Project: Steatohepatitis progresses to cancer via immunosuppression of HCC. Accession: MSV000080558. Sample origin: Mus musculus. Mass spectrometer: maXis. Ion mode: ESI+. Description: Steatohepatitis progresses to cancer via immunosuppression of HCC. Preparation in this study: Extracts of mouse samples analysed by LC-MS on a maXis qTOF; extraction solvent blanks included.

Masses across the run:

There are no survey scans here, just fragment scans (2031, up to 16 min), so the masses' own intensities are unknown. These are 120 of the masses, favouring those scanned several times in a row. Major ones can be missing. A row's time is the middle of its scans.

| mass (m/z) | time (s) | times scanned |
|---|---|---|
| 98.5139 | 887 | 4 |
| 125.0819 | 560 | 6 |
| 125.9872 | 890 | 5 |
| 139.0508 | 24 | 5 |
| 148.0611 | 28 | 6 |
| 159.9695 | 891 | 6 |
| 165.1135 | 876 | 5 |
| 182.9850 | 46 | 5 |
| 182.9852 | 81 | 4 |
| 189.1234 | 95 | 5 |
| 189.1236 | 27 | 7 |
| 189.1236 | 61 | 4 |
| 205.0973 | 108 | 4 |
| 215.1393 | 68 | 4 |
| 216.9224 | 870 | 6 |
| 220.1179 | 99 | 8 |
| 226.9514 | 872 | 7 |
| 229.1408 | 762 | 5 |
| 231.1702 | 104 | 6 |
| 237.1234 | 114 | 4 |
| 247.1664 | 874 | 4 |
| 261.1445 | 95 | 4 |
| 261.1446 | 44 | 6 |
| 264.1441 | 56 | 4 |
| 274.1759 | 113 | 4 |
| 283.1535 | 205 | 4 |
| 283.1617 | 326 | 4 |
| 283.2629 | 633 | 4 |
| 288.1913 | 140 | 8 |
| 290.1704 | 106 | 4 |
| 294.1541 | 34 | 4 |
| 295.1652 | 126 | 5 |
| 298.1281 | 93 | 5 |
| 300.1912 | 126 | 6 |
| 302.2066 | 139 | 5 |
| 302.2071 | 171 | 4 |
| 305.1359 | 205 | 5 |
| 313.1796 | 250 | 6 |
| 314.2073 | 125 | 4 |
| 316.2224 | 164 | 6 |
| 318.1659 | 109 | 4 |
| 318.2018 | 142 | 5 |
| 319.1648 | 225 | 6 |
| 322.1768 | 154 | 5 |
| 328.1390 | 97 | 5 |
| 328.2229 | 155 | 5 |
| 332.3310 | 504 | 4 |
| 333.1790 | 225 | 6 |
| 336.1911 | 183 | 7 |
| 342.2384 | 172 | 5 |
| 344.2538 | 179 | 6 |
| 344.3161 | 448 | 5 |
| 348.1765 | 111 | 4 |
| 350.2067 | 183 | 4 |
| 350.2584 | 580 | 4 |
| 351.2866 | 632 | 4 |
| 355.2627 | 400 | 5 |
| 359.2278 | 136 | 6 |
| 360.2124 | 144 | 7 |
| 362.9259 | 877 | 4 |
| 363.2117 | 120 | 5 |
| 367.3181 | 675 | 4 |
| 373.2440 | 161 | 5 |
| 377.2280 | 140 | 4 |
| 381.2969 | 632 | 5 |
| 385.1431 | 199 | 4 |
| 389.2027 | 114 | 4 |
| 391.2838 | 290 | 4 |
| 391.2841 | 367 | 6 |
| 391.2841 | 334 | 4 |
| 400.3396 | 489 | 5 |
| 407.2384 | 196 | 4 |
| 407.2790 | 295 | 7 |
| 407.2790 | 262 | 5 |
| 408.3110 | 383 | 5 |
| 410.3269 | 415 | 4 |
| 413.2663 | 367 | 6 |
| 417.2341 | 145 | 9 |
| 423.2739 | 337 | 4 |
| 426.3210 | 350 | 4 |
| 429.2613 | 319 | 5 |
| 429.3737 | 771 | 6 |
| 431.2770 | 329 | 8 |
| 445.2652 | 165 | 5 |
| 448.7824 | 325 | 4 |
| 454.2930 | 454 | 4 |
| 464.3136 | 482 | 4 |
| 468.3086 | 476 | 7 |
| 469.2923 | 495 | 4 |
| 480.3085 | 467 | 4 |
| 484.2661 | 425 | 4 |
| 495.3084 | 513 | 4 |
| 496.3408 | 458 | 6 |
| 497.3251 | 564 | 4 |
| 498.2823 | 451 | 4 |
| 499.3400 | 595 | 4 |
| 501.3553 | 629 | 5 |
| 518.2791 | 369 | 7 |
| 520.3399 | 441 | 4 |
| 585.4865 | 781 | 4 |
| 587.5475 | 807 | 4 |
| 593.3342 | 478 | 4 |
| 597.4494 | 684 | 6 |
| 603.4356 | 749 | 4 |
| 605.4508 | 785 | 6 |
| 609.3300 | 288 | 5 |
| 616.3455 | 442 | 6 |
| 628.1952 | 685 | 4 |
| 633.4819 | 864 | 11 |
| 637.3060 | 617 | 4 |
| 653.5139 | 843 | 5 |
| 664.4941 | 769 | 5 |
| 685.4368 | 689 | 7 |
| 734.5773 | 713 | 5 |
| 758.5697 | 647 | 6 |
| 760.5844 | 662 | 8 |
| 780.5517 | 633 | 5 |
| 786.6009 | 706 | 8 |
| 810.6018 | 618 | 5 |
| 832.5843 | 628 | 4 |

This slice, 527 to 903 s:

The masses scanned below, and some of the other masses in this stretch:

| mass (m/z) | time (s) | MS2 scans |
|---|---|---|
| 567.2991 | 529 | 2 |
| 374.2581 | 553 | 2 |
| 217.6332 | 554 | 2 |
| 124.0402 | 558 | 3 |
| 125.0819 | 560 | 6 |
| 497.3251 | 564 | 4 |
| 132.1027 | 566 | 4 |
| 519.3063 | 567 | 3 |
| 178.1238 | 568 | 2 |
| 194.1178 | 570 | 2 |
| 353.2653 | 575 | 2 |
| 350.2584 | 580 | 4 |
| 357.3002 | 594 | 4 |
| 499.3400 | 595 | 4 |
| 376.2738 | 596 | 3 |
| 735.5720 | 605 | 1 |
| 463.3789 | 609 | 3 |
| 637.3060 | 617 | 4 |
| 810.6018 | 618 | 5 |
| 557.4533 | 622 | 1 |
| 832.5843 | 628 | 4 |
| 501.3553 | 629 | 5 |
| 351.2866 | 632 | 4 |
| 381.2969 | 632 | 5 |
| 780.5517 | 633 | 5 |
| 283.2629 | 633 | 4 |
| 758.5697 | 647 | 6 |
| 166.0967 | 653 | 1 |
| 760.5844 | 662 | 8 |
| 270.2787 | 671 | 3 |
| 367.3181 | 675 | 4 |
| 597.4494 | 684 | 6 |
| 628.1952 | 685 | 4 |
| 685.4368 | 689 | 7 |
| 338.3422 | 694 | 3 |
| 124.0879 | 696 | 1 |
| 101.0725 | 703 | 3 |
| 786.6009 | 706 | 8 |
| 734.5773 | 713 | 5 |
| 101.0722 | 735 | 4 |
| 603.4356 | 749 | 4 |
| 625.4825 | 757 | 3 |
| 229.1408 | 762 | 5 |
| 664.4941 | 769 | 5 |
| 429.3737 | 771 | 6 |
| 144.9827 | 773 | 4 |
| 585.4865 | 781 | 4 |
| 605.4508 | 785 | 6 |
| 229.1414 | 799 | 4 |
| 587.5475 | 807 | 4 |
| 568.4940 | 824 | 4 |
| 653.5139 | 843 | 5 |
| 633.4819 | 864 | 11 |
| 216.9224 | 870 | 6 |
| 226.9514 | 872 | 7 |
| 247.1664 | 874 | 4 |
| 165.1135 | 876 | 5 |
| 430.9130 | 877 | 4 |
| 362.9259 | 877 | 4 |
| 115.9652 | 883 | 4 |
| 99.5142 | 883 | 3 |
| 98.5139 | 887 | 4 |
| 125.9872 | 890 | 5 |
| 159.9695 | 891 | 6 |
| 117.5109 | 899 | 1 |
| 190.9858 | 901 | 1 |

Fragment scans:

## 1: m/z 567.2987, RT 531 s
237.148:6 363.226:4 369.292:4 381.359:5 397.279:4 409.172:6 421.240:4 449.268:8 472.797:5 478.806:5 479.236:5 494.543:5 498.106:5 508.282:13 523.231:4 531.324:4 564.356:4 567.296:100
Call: Losses from the precursor: HCl to 531.324, C6H10O4 to 421.240.

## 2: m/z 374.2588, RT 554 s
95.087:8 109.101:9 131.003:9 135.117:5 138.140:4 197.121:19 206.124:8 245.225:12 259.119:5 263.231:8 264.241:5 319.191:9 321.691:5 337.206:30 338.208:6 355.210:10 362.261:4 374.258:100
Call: Low-mass fragments fit 135.117 C10H15+, 109.101 C8H13+.

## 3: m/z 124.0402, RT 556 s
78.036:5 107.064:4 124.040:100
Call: Composition C6H6NO2+; not identified further. This scan alone may not settle the call.

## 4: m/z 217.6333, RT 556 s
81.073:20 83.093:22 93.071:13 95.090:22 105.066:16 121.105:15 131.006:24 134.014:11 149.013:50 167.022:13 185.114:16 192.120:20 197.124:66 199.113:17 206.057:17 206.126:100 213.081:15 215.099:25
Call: No annotation.

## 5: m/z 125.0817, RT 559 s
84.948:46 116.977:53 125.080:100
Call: Best ion formula, uncertain: C5H9N4+. This scan alone may not settle the call.

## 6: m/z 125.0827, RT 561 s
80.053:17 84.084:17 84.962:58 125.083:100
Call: Best ion formula, uncertain: C5H9N4+. This scan alone may not settle the call.

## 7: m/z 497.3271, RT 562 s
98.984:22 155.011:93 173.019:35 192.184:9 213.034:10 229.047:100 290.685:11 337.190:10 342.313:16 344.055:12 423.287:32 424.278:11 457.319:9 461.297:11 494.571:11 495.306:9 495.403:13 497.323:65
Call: A weak lead: LPG O-18:1, C24H49O8P, [M+H]+. This scan alone may not settle the call. (p = 0.65).
Peak assignments:
  98.984 H4O4P+
  155.011 C3H8O5P+
  173.019 C3H10O6P+
  423.287 C21H44O6P+
  497.323 C24H50O8P+ (precursor)

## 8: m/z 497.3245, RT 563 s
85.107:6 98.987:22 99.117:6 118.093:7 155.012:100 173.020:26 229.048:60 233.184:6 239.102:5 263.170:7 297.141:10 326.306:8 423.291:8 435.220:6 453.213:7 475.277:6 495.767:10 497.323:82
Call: Best ion formula, uncertain: C24H50O8P+. This scan alone may not settle the call.

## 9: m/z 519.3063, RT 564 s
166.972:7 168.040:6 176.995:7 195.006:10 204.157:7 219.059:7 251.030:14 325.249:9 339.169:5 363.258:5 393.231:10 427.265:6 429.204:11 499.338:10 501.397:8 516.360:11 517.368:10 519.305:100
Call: Appears at about the same time as scan 7, and together they fit one molecule, C24H49O8P, as [M+H]+ there and [M+Na]+ here. So this ion is probably C24H49NaO8P+.

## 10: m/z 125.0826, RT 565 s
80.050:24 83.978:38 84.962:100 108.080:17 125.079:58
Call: Best ion formula, uncertain: C5H9N4+. This scan alone may not settle the call.

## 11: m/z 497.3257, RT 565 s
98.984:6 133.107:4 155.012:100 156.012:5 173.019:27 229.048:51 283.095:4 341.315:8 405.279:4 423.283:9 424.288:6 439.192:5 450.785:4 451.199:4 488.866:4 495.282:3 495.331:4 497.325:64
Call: Composition C24H50O8P+; not identified further.

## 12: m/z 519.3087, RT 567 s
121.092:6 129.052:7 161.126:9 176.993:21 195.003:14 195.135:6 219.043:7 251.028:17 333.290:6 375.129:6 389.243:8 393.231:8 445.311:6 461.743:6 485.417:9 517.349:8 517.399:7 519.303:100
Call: Elutes with scan 7, and together they fit one molecule, C24H49O8P, as [M+H]+ there and [M+Na]+ here. So this ion is probably C24H49NaO8P+.

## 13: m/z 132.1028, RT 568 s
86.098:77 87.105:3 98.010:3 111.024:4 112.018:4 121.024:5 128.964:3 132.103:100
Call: Tentatively Leucine, CC(C)CC(N)C(=O)O or a related isomer (C6H13NO2, [M+H]+). (p = 0.63). Class: Carboxylic acids and derivatives.
Peak assignments:
  86.098 C5H12N+
  132.103 C6H14NO2+ (precursor)

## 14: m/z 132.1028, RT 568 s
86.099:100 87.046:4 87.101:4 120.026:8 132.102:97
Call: Composition C6H14NO2+; not identified further. This scan alone may not settle the call.

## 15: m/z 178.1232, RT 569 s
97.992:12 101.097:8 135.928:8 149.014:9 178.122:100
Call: Best ion formula, uncertain: C11H16NO+.

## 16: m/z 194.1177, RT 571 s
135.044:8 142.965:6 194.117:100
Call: Best ion formula, uncertain: C11H16NO2+. This scan alone may not settle the call. (p = 0.87).
Peak assignments:
  135.044 C8H7O2+
  194.117 C11H16NO2+ (precursor)

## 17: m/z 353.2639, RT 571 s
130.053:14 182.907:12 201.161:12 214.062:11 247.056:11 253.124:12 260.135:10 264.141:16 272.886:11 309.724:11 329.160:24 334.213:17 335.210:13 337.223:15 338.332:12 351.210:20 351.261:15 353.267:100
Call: Best ion formula, uncertain: C19H38NaO4+. This ion alone may not settle the call. Much of the strong signal is not assigned to this ion.

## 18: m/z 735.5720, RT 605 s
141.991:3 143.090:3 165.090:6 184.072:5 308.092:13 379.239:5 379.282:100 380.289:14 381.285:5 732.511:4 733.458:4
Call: Best ion formula, uncertain: C42H80NaO8+. This scan alone may not settle the call. (p = 0.78)

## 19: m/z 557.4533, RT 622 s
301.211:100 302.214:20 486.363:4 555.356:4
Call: Candidate ion formulas, none certain: C31H61N2O6+, score 0.13.

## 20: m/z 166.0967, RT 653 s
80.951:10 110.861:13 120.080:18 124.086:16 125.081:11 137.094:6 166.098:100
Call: Ion C8H12N3O+, likely [M+H]+ of C8H11N3O; structure open.

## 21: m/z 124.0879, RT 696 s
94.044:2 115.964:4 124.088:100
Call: Composition C6H10N3+; not identified further. This scan alone may not settle the call.

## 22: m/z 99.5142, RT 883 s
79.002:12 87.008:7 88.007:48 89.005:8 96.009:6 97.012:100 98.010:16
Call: Not annotated.

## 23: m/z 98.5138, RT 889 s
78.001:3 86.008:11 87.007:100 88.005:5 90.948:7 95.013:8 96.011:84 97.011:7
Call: Not annotated.

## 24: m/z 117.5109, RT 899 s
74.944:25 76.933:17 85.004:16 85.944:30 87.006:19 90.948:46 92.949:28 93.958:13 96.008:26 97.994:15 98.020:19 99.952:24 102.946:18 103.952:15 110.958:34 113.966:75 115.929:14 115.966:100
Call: No confident match or formula.

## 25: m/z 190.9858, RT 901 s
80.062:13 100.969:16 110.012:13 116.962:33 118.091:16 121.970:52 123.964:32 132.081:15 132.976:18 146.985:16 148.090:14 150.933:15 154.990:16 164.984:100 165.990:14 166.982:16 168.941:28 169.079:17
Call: Likely inorganic or metal-containing ion. This scan alone may not settle the call. (p = 0.75)

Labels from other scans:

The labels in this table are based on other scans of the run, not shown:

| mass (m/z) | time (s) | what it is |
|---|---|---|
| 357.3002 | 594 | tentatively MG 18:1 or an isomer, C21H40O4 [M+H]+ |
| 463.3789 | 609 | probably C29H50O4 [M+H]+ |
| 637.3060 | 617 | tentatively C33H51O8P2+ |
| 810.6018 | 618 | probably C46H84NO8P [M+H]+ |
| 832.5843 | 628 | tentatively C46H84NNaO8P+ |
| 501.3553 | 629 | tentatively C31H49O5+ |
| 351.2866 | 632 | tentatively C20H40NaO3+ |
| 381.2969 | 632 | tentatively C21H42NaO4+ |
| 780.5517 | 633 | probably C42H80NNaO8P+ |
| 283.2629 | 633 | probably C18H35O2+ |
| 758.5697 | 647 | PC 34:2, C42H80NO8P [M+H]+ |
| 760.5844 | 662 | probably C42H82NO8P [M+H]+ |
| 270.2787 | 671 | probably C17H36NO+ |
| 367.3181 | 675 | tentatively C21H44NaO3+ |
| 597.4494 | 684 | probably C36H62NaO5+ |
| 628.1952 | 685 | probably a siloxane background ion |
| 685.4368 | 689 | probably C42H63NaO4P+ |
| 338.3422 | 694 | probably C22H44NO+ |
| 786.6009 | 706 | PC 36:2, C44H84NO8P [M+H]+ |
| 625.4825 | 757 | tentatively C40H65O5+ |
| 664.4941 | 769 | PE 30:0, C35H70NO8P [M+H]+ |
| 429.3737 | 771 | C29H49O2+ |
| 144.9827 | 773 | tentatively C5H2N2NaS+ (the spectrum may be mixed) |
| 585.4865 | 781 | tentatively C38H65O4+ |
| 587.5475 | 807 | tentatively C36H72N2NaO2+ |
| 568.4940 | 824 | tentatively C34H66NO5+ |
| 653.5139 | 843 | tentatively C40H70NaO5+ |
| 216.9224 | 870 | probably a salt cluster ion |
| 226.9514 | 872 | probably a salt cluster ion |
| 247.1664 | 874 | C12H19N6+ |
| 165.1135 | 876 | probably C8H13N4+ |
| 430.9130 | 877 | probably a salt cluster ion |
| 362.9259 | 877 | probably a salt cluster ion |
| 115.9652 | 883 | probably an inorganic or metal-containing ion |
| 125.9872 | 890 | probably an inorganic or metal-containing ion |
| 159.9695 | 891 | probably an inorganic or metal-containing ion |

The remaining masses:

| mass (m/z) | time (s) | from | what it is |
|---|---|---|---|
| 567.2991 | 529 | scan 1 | unassigned |
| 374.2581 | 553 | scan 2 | unassigned |
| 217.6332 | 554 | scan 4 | unassigned |
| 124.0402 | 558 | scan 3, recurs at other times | probably C6H6NO2+ (perhaps background, or a peak's tail) |
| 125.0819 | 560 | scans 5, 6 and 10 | tentatively C5H9N4+ |
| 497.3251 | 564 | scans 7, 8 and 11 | tentatively LPG O-18:1, C24H49O8P [M+H]+ |
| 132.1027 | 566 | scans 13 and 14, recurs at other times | tentatively Leucine or an isomer, C6H13NO2 [M+H]+ (perhaps background, or a peak's tail) |
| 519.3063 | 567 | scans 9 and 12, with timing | probably [M+Na]+ of the molecule that gives 497.3251 (tentatively LPG O-18:1) |
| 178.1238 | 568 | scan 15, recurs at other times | tentatively C11H16NO+ (perhaps background, or a peak's tail) |
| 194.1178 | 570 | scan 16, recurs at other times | tentatively C11H16NO2+ (perhaps background, or a peak's tail) |
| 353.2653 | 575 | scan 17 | tentatively C19H38NaO4+ (the spectrum may be mixed) |
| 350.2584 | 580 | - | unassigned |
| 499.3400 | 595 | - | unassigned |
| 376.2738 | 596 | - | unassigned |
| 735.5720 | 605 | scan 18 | tentatively C42H80NaO8+ |
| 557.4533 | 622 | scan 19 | unassigned |
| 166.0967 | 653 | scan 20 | probably C8H11N3O [M+H]+ |
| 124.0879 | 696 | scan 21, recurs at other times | probably C6H10N3+ (perhaps background, or a peak's tail) |
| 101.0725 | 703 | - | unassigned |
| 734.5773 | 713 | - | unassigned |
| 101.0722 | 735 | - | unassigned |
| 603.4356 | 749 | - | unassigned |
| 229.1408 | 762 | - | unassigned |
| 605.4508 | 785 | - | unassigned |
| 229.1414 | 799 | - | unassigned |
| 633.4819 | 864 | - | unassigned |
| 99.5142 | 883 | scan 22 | unassigned |
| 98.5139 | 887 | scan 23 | unassigned |
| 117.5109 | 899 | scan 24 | unassigned |
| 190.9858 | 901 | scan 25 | probably an inorganic or metal-containing ion |

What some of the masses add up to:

- At 564 s, 2 masses probably come from one molecule, tentatively LPG O-18:1 (C24H49O8P): 497.3251 [M+H]+ and 519.3063 [M+Na]+.